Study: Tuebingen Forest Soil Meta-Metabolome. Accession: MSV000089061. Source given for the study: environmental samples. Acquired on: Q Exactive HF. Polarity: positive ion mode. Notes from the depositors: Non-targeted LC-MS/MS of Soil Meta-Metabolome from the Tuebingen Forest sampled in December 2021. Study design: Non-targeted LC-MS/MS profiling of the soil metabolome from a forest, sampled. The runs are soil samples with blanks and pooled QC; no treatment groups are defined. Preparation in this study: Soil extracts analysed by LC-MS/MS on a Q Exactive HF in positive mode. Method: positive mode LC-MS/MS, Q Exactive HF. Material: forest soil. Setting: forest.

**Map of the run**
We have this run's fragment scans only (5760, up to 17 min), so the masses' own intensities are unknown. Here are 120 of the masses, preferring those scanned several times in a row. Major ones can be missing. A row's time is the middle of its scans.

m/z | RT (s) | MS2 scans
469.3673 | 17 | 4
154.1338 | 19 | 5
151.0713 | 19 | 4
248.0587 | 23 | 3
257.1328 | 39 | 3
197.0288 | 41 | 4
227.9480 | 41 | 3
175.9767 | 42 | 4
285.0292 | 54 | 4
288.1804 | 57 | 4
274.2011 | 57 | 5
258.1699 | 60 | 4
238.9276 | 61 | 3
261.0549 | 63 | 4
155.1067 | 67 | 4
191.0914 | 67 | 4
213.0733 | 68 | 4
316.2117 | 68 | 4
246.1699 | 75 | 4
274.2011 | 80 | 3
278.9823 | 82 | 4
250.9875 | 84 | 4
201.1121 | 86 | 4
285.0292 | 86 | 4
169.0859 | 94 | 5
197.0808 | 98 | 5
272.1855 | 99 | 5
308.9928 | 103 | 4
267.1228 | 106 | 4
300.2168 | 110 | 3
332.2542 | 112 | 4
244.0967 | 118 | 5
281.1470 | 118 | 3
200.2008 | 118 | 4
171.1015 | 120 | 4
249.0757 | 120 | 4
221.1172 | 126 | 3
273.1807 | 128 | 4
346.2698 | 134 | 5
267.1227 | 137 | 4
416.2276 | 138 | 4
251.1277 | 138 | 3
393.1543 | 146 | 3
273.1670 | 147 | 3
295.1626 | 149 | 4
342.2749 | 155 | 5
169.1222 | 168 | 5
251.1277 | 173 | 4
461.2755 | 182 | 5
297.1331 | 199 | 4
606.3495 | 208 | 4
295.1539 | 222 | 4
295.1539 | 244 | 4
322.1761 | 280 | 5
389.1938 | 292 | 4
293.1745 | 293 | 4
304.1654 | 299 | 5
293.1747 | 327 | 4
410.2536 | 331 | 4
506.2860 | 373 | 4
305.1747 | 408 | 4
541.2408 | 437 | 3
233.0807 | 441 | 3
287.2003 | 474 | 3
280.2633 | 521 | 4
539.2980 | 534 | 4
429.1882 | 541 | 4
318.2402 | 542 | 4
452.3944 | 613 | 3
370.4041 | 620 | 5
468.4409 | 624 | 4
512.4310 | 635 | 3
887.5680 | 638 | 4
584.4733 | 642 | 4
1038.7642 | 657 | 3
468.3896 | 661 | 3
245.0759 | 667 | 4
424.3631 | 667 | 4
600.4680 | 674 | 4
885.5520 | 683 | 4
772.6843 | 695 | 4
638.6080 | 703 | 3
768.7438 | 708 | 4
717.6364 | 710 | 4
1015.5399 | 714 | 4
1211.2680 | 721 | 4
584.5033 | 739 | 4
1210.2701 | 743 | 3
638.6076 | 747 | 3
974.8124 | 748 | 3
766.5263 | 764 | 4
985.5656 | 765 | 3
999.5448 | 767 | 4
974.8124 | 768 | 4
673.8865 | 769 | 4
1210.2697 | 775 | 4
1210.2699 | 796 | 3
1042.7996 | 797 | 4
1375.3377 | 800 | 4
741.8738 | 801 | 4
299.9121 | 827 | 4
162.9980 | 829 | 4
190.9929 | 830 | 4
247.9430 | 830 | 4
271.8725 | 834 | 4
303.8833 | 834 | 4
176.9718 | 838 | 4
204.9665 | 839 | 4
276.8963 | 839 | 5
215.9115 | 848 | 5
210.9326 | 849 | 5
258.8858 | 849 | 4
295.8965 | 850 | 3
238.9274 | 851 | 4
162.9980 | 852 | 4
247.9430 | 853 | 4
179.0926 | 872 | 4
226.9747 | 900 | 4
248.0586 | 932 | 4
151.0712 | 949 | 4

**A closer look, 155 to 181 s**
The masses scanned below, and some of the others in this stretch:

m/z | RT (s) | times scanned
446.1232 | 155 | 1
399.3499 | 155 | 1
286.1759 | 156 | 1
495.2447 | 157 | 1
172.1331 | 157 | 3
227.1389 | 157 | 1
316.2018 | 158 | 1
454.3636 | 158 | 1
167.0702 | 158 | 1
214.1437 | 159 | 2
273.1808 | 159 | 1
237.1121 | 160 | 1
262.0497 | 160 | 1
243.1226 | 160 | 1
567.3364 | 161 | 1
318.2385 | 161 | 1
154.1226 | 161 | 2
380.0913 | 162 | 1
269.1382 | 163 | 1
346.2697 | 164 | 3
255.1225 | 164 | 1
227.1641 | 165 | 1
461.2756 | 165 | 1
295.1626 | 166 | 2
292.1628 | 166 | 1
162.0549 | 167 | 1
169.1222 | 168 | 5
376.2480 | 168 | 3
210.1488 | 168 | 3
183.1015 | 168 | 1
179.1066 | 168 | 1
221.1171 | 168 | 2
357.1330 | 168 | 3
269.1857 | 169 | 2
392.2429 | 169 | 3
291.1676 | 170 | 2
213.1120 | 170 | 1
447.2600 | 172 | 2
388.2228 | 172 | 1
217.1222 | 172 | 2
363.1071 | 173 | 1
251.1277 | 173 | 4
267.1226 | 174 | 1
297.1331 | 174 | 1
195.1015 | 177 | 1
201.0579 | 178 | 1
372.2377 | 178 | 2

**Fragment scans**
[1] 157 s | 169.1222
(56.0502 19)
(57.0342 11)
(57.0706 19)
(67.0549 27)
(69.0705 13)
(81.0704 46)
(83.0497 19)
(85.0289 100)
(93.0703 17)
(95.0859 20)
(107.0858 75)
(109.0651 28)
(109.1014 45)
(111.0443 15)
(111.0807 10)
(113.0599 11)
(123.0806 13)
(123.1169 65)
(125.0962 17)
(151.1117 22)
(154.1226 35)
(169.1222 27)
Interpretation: Ion C10H17O2+, likely [M+H]+ of C10H16O2; structure open. Confidence 0.91.
Peak assignments:
  m/z 57.0342 C3H5O+
  m/z 57.0706 C4H9+
  m/z 67.0549 C5H7+
  m/z 69.0705 C5H9+
  m/z 81.0704 C6H9+ loss of C4H8O2
  m/z 83.0497 C5H7O+ loss of C5H10O
  m/z 85.0289 C4H5O2+ loss of C6H12
  m/z 93.0703 C7H9+ loss of C3H8O2
  m/z 95.0859 C7H11+ loss of C3H6O2
  m/z 107.0858 C8H11+ loss of C2H6O2
  m/z 109.0651 C7H9O+ loss of C3H8O
  m/z 109.1014 C8H13+ loss of C2H4O2
  m/z 111.0443 C6H7O2+ loss of C4H10
  m/z 111.0807 C7H11O+ loss of C3H6O
  m/z 113.0599 C6H9O2+ loss of C4H8
  m/z 123.1169 C9H15+ loss of CH2O2
  m/z 125.0962 C8H13O+ loss of C2H4O
  m/z 151.1117 C10H15O+ loss of H2O
  m/z 169.1222 precursor

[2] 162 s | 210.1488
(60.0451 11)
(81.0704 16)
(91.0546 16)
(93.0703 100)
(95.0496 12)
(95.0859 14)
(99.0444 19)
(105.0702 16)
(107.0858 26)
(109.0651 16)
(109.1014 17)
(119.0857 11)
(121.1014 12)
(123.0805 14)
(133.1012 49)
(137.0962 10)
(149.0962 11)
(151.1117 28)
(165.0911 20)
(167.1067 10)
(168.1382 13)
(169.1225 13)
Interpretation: The ion is C12H20NO2+. Confidence 0.96.
Peak assignments:
  m/z 60.0451 C2H6NO+
  m/z 81.0704 C6H9+
  m/z 91.0546 C7H7+
  m/z 93.0703 C7H9+
  m/z 95.0496 C6H7O+
  m/z 95.0859 C7H11+
  m/z 99.0444 C5H7O2+
  m/z 105.0702 C8H9+
  m/z 107.0858 C8H11+
  m/z 109.0651 C7H9O+
  m/z 109.1014 C8H13+
  m/z 119.0857 C9H11+ loss of C3H9NO2
  m/z 137.0962 C9H13O+ loss of C3H7NO
  m/z 151.1117 C10H15O+ loss of C2H5NO
  m/z 165.0911 C10H13O2+ loss of C2H7N
  m/z 167.1067 C10H15O2+ loss of C2H5N
  m/z 168.1382 C10H18NO+ loss of C2H2O
  m/z 169.1225 C10H17O2+ loss of C2H3N

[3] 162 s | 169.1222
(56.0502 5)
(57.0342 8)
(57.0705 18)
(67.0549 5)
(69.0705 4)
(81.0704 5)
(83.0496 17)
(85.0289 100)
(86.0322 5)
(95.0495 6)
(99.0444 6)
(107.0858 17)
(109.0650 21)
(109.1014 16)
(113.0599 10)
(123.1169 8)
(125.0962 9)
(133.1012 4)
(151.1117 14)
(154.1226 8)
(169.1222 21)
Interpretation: Ion C10H17O2+, likely [M+H]+ of C10H16O2; structure open. Confidence 0.90.
Peak assignments:
  m/z 57.0342 C3H5O+
  m/z 57.0705 C4H9+
  m/z 67.0549 C5H7+
  m/z 69.0705 C5H9+
  m/z 81.0704 C6H9+ loss of C4H8O2
  m/z 83.0496 C5H7O+ loss of C5H10O
  m/z 85.0289 C4H5O2+ loss of C6H12
  m/z 95.0495 C6H7O+ loss of C4H10O
  m/z 99.0444 C5H7O2+ loss of C5H10
  m/z 107.0858 C8H11+ loss of C2H6O2
  m/z 109.0650 C7H9O+ loss of C3H8O
  m/z 109.1014 C8H13+ loss of C2H4O2
  m/z 113.0599 C6H9O2+ loss of C4H8
  m/z 123.1169 C9H15+ loss of CH2O2
  m/z 125.0962 C8H13O+ loss of C2H4O
  m/z 151.1117 C10H15O+ loss of H2O
  m/z 169.1222 precursor

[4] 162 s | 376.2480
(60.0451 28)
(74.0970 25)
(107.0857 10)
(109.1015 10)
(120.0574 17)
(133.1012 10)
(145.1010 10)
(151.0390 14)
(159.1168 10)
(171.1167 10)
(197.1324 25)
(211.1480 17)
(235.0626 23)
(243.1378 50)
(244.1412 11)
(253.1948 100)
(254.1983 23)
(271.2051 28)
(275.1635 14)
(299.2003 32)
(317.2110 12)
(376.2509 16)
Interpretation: The ion is C22H34NO4+. Confidence 1.00.
Peak assignments:
  m/z 107.0857 C8H11+
  m/z 109.1015 C8H13+
  m/z 120.0574 C8H8O+•
  m/z 151.0390 C8H7O3+
  m/z 171.1167 C13H15+
  m/z 197.1324 C15H17+
  m/z 211.1480 C16H19+
  m/z 243.1378 C16H19O2+
  m/z 253.1948 C19H25+
  m/z 299.2003 C20H27O2+ loss of C2H7NO2
  m/z 317.2110 C20H29O3+ loss of C2H5NO
  m/z 376.2509 precursor

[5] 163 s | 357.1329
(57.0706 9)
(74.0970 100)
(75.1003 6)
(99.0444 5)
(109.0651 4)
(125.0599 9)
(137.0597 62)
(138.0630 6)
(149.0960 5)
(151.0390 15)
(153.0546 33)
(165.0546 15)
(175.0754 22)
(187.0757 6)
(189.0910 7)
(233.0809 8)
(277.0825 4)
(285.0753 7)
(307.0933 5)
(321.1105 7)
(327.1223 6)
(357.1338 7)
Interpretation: Ion C20H21O6+, likely [M+H]+ of C20H20O6; structure open. Confidence 0.77.
Peak assignments:
  m/z 57.0706 C4H9+
  m/z 99.0444 C5H7O2+
  m/z 109.0651 C7H9O+
  m/z 125.0599 C7H9O2+
  m/z 137.0597 C8H9O2+
  m/z 151.0390 C8H7O3+
  m/z 153.0546 C8H9O3+
  m/z 165.0546 C9H9O3+
  m/z 175.0754 C11H11O2+
  m/z 187.0757 C12H11O2+
  m/z 189.0910 C12H13O2+
  m/z 233.0809 C13H13O4+
  m/z 357.1338 precursor
Chance of each structure for C20H20O6 [M+H]+:
  9% Conidendrin, COc1cc(C2c3cc(O)c(OC)cc3CC3C(=O)OCC32)ccc1O
  7% Pluviatilol, COc1cc(C2OCC3C(c4ccc5c(c4)OCO5)OCC23)ccc1O
  84% other

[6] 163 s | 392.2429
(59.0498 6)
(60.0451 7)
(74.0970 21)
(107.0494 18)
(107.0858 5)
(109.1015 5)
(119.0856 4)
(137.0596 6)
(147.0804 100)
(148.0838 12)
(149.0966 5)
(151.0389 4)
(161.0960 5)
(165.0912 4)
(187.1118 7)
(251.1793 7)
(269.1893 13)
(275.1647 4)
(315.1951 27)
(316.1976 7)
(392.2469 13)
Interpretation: The ion is C22H34NO5+. Confidence 1.00. Likely class: Prenol lipids.
Peak assignments:
  m/z 59.0498 C3H7O+
  m/z 107.0494 C7H7O+
  m/z 107.0858 C8H11+
  m/z 109.1015 C8H13+
  m/z 119.0856 C9H11+
  m/z 137.0596 C8H9O2+
  m/z 151.0389 C8H7O3+
  m/z 161.0960 C11H13O+
  m/z 165.0912 C10H13O2+
  m/z 187.1118 C13H15O+
  m/z 251.1793 C19H23+
  m/z 275.1647 C17H23O3+
  m/z 392.2469 precursor

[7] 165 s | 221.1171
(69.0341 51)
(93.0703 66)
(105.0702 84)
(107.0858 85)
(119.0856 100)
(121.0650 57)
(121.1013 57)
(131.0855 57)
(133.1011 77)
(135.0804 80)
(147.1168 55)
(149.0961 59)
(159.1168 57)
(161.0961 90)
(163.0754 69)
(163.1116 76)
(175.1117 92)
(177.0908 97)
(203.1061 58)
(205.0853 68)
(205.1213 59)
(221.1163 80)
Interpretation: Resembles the [M+H-H2O]+ spectrum of artemisinin (CC1CCC2C(C)C(=O)OC3OC4(C)CCC1C32OO4, m/z 265.1434); the precursor differs by -C2H4O. (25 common, 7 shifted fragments) That gives C13H17O3+. The formula is firmer than the structure.
Peak assignments:
  m/z 93.0703 C7H9+
  m/z 105.0702 C8H9+
  m/z 107.0858 C8H11+
  m/z 119.0856 C9H11+
  m/z 121.0650 C8H9O+
  m/z 147.1168 C11H15+ loss of C2H2O3
  m/z 161.0961 C11H13O+ loss of C2H4O2
  m/z 163.0754 C10H11O2+ loss of C3H6O
  m/z 163.1116 C11H15O+ loss of C2H2O2
  m/z 175.1117 C12H15O+ loss of CH2O2
  m/z 177.0908 C11H13O2+ loss of C2H4O
  m/z 203.1061 C13H15O2+ loss of H2O
  m/z 221.1163 precursor

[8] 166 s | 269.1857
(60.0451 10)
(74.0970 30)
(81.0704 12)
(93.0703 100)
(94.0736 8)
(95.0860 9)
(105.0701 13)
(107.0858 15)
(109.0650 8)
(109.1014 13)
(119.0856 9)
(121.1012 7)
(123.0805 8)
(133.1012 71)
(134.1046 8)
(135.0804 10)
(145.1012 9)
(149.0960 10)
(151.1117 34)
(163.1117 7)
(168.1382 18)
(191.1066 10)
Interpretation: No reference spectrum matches. Ranked ion formulas (unconfirmed): C14H25N2O3+ 0.75. The first would be C14H24N2O3 as [M+H]+. Under C14H25N2O3+: peaks explained: 191.1066 C12H15O2+, 168.1382 C10H18NO+, 163.1117 C11H15O+, 151.1117 C10H15O+, 119.0856 C9H11+, 109.1014 C8H13+, 109.0650 C7H9O+, 107.0858 C8H11+, 105.0701 C8H9+, 95.0860 C7H11+, 93.0703 C7H9+, 81.0704 C6H9+, 74.0970 C4H12N+, 60.0451 C2H6NO+.

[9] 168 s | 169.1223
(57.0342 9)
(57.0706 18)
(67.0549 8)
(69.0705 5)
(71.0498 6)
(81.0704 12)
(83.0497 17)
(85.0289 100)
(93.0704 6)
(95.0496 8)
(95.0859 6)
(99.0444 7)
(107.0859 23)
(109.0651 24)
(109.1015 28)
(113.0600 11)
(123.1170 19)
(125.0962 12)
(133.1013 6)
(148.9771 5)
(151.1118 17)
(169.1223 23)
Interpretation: Ion C10H17O2+, likely [M+H]+ of C10H16O2; structure open. Confidence 0.91.
Peak assignments:
  m/z 57.0342 C3H5O+
  m/z 57.0706 C4H9+
  m/z 67.0549 C5H7+
  m/z 69.0705 C5H9+
  m/z 71.0498 C4H7O+ loss of C6H10O
  m/z 81.0704 C6H9+ loss of C4H8O2
  m/z 83.0497 C5H7O+ loss of C5H10O
  m/z 85.0289 C4H5O2+ loss of C6H12
  m/z 93.0704 C7H9+ loss of C3H8O2
  m/z 95.0496 C6H7O+ loss of C4H10O
  m/z 95.0859 C7H11+ loss of C3H6O2
  m/z 99.0444 C5H7O2+ loss of C5H10
  m/z 107.0859 C8H11+ loss of C2H6O2
  m/z 109.0651 C7H9O+ loss of C3H8O
  m/z 109.1015 C8H13+ loss of C2H4O2
  m/z 113.0600 C6H9O2+ loss of C4H8
  m/z 123.1170 C9H15+ loss of CH2O2
  m/z 125.0962 C8H13O+ loss of C2H4O
  m/z 151.1118 C10H15O+ loss of H2O
  m/z 169.1223 precursor

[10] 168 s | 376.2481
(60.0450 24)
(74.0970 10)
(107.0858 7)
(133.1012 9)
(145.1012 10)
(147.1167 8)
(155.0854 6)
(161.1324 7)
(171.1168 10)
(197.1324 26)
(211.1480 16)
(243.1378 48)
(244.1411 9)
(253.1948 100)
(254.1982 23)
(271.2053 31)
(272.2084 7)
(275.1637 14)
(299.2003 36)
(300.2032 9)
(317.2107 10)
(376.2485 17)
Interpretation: The ion is C22H34NO4+. Confidence 1.00.
Peak assignments:
  m/z 107.0858 C8H11+
  m/z 147.1167 C11H15+
  m/z 155.0854 C12H11+
  m/z 161.1324 C12H17+
  m/z 171.1168 C13H15+
  m/z 197.1324 C15H17+
  m/z 211.1480 C16H19+
  m/z 243.1378 C16H19O2+
  m/z 253.1948 C19H25+
  m/z 271.2053 C19H27O+
  m/z 299.2003 C20H27O2+ loss of C2H7NO2
  m/z 376.2485 precursor

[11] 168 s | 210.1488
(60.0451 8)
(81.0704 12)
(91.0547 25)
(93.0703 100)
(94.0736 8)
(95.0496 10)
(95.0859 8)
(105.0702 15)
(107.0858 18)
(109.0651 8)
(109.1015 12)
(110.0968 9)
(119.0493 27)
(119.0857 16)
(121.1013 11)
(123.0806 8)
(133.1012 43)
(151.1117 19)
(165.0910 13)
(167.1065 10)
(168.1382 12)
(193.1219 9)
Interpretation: The ion is C12H20NO2+. Confidence 0.96.
Peak assignments:
  m/z 60.0451 C2H6NO+
  m/z 81.0704 C6H9+
  m/z 91.0547 C7H7+
  m/z 93.0703 C7H9+
  m/z 95.0496 C6H7O+
  m/z 95.0859 C7H11+
  m/z 105.0702 C8H9+
  m/z 107.0858 C8H11+
  m/z 109.0651 C7H9O+
  m/z 109.1015 C8H13+
  m/z 110.0968 C7H12N+
  m/z 119.0857 C9H11+ loss of C3H9NO2
  m/z 151.1117 C10H15O+ loss of C2H5NO
  m/z 165.0910 C10H13O2+ loss of C2H7N
  m/z 167.1065 C10H15O2+ loss of C2H5N
  m/z 168.1382 C10H18NO+ loss of C2H2O
  m/z 193.1219 C12H17O2+ loss of NH3

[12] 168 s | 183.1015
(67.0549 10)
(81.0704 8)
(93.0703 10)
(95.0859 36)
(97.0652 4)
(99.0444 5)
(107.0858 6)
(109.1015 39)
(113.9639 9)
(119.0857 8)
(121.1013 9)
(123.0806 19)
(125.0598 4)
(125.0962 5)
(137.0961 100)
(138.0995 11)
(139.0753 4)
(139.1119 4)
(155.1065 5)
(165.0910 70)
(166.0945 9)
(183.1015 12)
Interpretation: The ion is C10H15O3+. Confidence 1.00.
Peak assignments:
  m/z 67.0549 C5H7+
  m/z 81.0704 C6H9+
  m/z 93.0703 C7H9+ loss of C3H6O3
  m/z 95.0859 C7H11+ loss of C3H4O3
  m/z 97.0652 C6H9O+ loss of C4H6O2
  m/z 99.0444 C5H7O2+ loss of C5H8O
  m/z 107.0858 C8H11+ loss of C2H4O3
  m/z 109.1015 C8H13+ loss of C2H2O3
  m/z 119.0857 C9H11+ loss of CH2O2 + H2O
  m/z 125.0598 C7H9O2+ loss of C3H6O
  m/z 125.0962 C8H13O+ loss of C2H2O2
  m/z 137.0961 C9H13O+ loss of CH2O2
  m/z 139.0753 C8H11O2+ loss of C2H4O
  m/z 139.1119 C9H15O+ loss of CO2
  m/z 155.1065 C9H15O2+ loss of CO
  m/z 165.0910 C10H13O2+ loss of H2O
  m/z 183.1015 precursor

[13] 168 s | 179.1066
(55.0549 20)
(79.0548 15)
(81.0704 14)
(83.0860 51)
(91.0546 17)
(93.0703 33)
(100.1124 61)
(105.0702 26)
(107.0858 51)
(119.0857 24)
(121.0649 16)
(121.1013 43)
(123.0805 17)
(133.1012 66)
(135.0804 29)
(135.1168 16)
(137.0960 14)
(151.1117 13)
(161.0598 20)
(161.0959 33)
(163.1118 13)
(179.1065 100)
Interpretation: Ion C11H15O2+, likely [M+H]+ of C11H14O2; structure open. Confidence 0.74.
Peak assignments:
  m/z 55.0549 C4H7+
  m/z 79.0548 C6H7+
  m/z 81.0704 C6H9+ loss of C5H6O2
  m/z 83.0860 C6H11+ loss of C5H4O2
  m/z 91.0546 C7H7+ loss of C4H8O2
  m/z 93.0703 C7H9+ loss of C4H6O2
  m/z 105.0702 C8H9+ loss of C3H6O2
  m/z 107.0858 C8H11+ loss of C3H4O2
  m/z 119.0857 C9H11+ loss of C2H4O2
  m/z 121.0649 C8H9O+ loss of C3H6O
  m/z 135.1168 C10H15+ loss of CO2
  m/z 137.0960 C9H13O+ loss of C2H2O
  m/z 151.1117 C10H15O+ loss of CO
  m/z 161.0959 C11H13O+ loss of H2O
  m/z 179.1065 precursor
Chance of each structure:
  19% Loliolide, CC1(C)CC(O)CC2(C)OC(=O)C=C12 as [M+H-H2O]+
  4% 4a,7-dimethyl-6,8a-dihydro-5H-chromen-2-one, CC1=CC2OC(=O)C=CC2(C)CC1 as [M+H]+
  77% other

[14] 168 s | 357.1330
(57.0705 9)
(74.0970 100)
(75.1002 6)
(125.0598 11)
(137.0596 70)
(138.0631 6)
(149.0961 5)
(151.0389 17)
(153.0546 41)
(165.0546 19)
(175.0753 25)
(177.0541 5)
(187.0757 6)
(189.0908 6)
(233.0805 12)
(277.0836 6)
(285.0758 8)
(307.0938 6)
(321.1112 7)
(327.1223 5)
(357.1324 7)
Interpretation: Ion C20H21O6+, likely [M+H]+ of C20H20O6; structure open. Confidence 0.77.
Peak assignments:
  m/z 57.0705 C4H9+
  m/z 125.0598 C7H9O2+
  m/z 137.0596 C8H9O2+
  m/z 151.0389 C8H7O3+
  m/z 153.0546 C8H9O3+
  m/z 165.0546 C9H9O3+
  m/z 175.0753 C11H11O2+
  m/z 177.0541 C10H9O3+
  m/z 187.0757 C12H11O2+
  m/z 189.0908 C12H13O2+
  m/z 233.0805 C13H13O4+
  m/z 285.0758 C16H13O5+ loss of C4H8O
  m/z 357.1324 precursor
Chance of each structure for C20H20O6 [M+H]+:
  9% Conidendrin, COc1cc(C2c3cc(O)c(OC)cc3CC3C(=O)OCC32)ccc1O
  7% Pluviatilol, COc1cc(C2OCC3C(c4ccc5c(c4)OCO5)OCC23)ccc1O
  84% other

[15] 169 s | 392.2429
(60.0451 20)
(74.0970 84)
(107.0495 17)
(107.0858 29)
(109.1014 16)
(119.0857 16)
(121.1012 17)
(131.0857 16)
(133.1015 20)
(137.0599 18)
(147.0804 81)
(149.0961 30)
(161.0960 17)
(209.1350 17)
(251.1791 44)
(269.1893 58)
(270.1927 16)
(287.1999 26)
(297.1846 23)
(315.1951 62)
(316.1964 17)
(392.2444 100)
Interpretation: The ion is C22H34NO5+. Confidence 1.00. Likely class: Prenol lipids.
Peak assignments:
  m/z 107.0495 C7H7O+
  m/z 107.0858 C8H11+
  m/z 109.1014 C8H13+
  m/z 119.0857 C9H11+
  m/z 137.0599 C8H9O2+
  m/z 161.0960 C11H13O+
  m/z 251.1791 C19H23+
  m/z 297.1846 C20H25O2+
  m/z 392.2444 precursor

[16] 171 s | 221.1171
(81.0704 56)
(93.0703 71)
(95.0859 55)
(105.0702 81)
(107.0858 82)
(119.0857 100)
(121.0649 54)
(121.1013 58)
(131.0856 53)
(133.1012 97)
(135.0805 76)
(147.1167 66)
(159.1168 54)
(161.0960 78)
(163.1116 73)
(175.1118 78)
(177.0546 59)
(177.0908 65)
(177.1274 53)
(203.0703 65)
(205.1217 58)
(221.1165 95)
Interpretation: The ion is C13H17O3+. Confidence 0.99.
Peak assignments:
  m/z 81.0704 C6H9+
  m/z 93.0703 C7H9+
  m/z 95.0859 C7H11+
  m/z 105.0702 C8H9+
  m/z 107.0858 C8H11+
  m/z 119.0857 C9H11+
  m/z 121.0649 C8H9O+
  m/z 147.1167 C11H15+ loss of C2H2O3
  m/z 161.0960 C11H13O+ loss of C2H4O2
  m/z 163.1116 C11H15O+ loss of C2H2O2
  m/z 175.1118 C12H15O+ loss of CH2O2
  m/z 177.0546 C10H9O3+ loss of C3H8
  m/z 177.0908 C11H13O2+ loss of C2H4O
  m/z 177.1274 C12H17O+ loss of CO2
  m/z 221.1165 precursor

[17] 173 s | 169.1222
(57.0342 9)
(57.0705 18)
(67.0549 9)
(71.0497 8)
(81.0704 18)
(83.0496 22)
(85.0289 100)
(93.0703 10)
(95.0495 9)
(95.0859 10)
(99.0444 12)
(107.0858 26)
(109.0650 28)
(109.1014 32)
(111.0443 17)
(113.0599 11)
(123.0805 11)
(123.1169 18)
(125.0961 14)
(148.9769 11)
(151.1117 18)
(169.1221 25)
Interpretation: Ion C10H17O2+, likely [M+H]+ of C10H16O2; structure open. Confidence 0.91.
Peak assignments:
  m/z 57.0342 C3H5O+
  m/z 57.0705 C4H9+
  m/z 67.0549 C5H7+
  m/z 71.0497 C4H7O+ loss of C6H10O
  m/z 81.0704 C6H9+ loss of C4H8O2
  m/z 83.0496 C5H7O+ loss of C5H10O
  m/z 85.0289 C4H5O2+ loss of C6H12
  m/z 93.0703 C7H9+ loss of C3H8O2
  m/z 95.0495 C6H7O+ loss of C4H10O
  m/z 95.0859 C7H11+ loss of C3H6O2
  m/z 99.0444 C5H7O2+ loss of C5H10
  m/z 107.0858 C8H11+ loss of C2H6O2
  m/z 109.0650 C7H9O+ loss of C3H8O
  m/z 109.1014 C8H13+ loss of C2H4O2
  m/z 111.0443 C6H7O2+ loss of C4H10
  m/z 113.0599 C6H9O2+ loss of C4H8
  m/z 123.1169 C9H15+ loss of CH2O2
  m/z 125.0961 C8H13O+ loss of C2H4O
  m/z 151.1117 C10H15O+ loss of H2O
  m/z 169.1221 precursor

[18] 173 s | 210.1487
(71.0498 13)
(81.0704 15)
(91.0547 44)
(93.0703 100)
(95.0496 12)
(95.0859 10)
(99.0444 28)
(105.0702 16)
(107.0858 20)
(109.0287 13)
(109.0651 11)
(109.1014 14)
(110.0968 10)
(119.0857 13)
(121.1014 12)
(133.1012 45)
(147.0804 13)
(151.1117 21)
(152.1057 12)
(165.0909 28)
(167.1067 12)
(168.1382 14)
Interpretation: The ion is C12H20NO2+. Confidence 0.96.
Peak assignments:
  m/z 71.0498 C4H7O+
  m/z 81.0704 C6H9+
  m/z 91.0547 C7H7+
  m/z 93.0703 C7H9+
  m/z 95.0496 C6H7O+
  m/z 95.0859 C7H11+
  m/z 99.0444 C5H7O2+
  m/z 105.0702 C8H9+
  m/z 107.0858 C8H11+
  m/z 109.0287 C6H5O2+
  m/z 109.0651 C7H9O+
  m/z 109.1014 C8H13+
  m/z 110.0968 C7H12N+
  m/z 119.0857 C9H11+ loss of C3H9NO2
  m/z 151.1117 C10H15O+ loss of C2H5NO
  m/z 165.0909 C10H13O2+ loss of C2H7N
  m/z 167.1067 C10H15O2+ loss of C2H5N
  m/z 168.1382 C10H18NO+ loss of C2H2O

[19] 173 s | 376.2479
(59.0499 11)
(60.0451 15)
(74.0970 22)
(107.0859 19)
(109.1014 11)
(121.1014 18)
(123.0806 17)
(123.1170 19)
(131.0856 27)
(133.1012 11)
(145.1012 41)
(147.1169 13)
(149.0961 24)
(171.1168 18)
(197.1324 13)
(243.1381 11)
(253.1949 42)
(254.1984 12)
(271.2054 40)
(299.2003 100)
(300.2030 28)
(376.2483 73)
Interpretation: The ion is C22H34NO4+. Confidence 1.00. Likely class: Prenol lipids.
Peak assignments:
  m/z 59.0499 C3H7O+
  m/z 107.0859 C8H11+
  m/z 109.1014 C8H13+
  m/z 123.1170 C9H15+
  m/z 147.1169 C11H15+
  m/z 171.1168 C13H15+
  m/z 197.1324 C15H17+
  m/z 243.1381 C16H19O2+
  m/z 253.1949 C19H25+
  m/z 271.2054 C19H27O+
  m/z 299.2003 C20H27O2+ loss of C2H7NO2
  m/z 376.2483 precursor

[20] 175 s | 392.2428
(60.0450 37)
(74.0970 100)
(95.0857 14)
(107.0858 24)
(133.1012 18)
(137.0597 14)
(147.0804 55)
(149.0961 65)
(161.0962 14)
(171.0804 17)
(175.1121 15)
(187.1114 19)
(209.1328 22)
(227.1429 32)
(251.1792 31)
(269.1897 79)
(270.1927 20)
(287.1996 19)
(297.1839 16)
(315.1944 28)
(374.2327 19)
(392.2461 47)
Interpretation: The ion is C22H34NO5+. Confidence 1.00. Likely class: Prenol lipids.
Peak assignments:
  m/z 95.0857 C7H11+
  m/z 107.0858 C8H11+
  m/z 137.0597 C8H9O2+
  m/z 161.0962 C11H13O+
  m/z 171.0804 C12H11O+
  m/z 175.1121 C12H15O+
  m/z 187.1114 C13H15O+
  m/z 209.1328 C16H17+
  m/z 227.1429 C16H19O+
  m/z 251.1792 C19H23+
  m/z 269.1897 C19H25O+
  m/z 374.2327 C22H32NO4+ loss of H2O
  m/z 392.2461 precursor

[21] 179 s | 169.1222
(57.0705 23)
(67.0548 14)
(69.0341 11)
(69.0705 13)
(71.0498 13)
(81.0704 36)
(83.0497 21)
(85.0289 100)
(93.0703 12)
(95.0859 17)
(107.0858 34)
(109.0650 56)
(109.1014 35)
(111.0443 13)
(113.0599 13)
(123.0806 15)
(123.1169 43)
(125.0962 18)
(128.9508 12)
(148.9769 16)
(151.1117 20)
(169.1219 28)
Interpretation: Ion C10H17O2+, likely [M+H]+ of C10H16O2; structure open. Confidence 0.91.
Peak assignments:
  m/z 57.0705 C4H9+
  m/z 67.0548 C5H7+
  m/z 69.0341 C4H5O+
  m/z 69.0705 C5H9+
  m/z 71.0498 C4H7O+ loss of C6H10O
  m/z 81.0704 C6H9+ loss of C4H8O2
  m/z 83.0497 C5H7O+ loss of C5H10O
  m/z 85.0289 C4H5O2+ loss of C6H12
  m/z 93.0703 C7H9+ loss of C3H8O2
  m/z 95.0859 C7H11+ loss of C3H6O2
  m/z 107.0858 C8H11+ loss of C2H6O2
  m/z 109.0650 C7H9O+ loss of C3H8O
  m/z 109.1014 C8H13+ loss of C2H4O2
  m/z 111.0443 C6H7O2+ loss of C4H10
  m/z 113.0599 C6H9O2+ loss of C4H8
  m/z 123.1169 C9H15+ loss of CH2O2
  m/z 125.0962 C8H13O+ loss of C2H4O
  m/z 151.1117 C10H15O+ loss of H2O
  m/z 169.1219 precursor

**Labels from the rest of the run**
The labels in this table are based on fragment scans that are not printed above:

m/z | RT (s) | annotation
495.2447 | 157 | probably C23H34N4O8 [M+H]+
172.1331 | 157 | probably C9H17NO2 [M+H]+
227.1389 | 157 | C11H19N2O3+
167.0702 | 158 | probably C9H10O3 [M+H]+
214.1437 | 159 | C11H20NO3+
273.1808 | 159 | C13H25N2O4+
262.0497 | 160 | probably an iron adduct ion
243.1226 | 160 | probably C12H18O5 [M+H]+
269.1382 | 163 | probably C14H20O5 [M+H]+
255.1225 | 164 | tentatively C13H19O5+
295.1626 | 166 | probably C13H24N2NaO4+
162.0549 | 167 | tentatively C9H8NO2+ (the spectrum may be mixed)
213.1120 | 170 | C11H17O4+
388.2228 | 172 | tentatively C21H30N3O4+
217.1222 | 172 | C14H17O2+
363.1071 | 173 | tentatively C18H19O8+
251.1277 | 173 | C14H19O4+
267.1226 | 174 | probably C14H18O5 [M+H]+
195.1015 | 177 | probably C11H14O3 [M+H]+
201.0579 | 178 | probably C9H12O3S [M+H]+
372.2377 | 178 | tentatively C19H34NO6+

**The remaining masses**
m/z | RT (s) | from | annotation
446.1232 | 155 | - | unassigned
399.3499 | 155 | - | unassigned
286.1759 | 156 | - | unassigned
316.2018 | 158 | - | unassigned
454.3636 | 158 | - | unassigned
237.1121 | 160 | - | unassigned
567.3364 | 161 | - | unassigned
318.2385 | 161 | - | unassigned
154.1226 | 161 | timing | probably [M+H-H2O]+ of the molecule that gives 172.1331 (C9H17NO2)
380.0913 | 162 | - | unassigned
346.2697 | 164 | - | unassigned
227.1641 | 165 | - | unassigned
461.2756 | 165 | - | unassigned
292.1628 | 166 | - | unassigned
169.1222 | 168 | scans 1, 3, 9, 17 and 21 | probably C10H16O2 [M+H]+
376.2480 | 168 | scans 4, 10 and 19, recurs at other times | C22H34NO4+ (perhaps background, or a peak's tail)
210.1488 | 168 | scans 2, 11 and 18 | C12H20NO2+
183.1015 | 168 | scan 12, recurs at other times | C10H15O3+ (perhaps background, or a peak's tail)
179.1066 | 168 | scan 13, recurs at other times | probably C11H14O2 [M+H]+ (perhaps background, or a peak's tail)
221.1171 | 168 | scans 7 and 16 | C13H17O3+
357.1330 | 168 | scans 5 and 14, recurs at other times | probably C20H20O6 [M+H]+ (perhaps background, or a peak's tail)
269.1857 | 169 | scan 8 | unassigned
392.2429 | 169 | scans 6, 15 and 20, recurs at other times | C22H34NO5+ (perhaps background, or a peak's tail)
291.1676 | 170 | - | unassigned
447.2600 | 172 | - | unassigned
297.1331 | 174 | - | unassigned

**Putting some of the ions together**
- At 157 s, 2 masses probably come from one molecule, C9H17NO2: 172.1331 [M+H]+ and 154.1226 [M+H-H2O]+.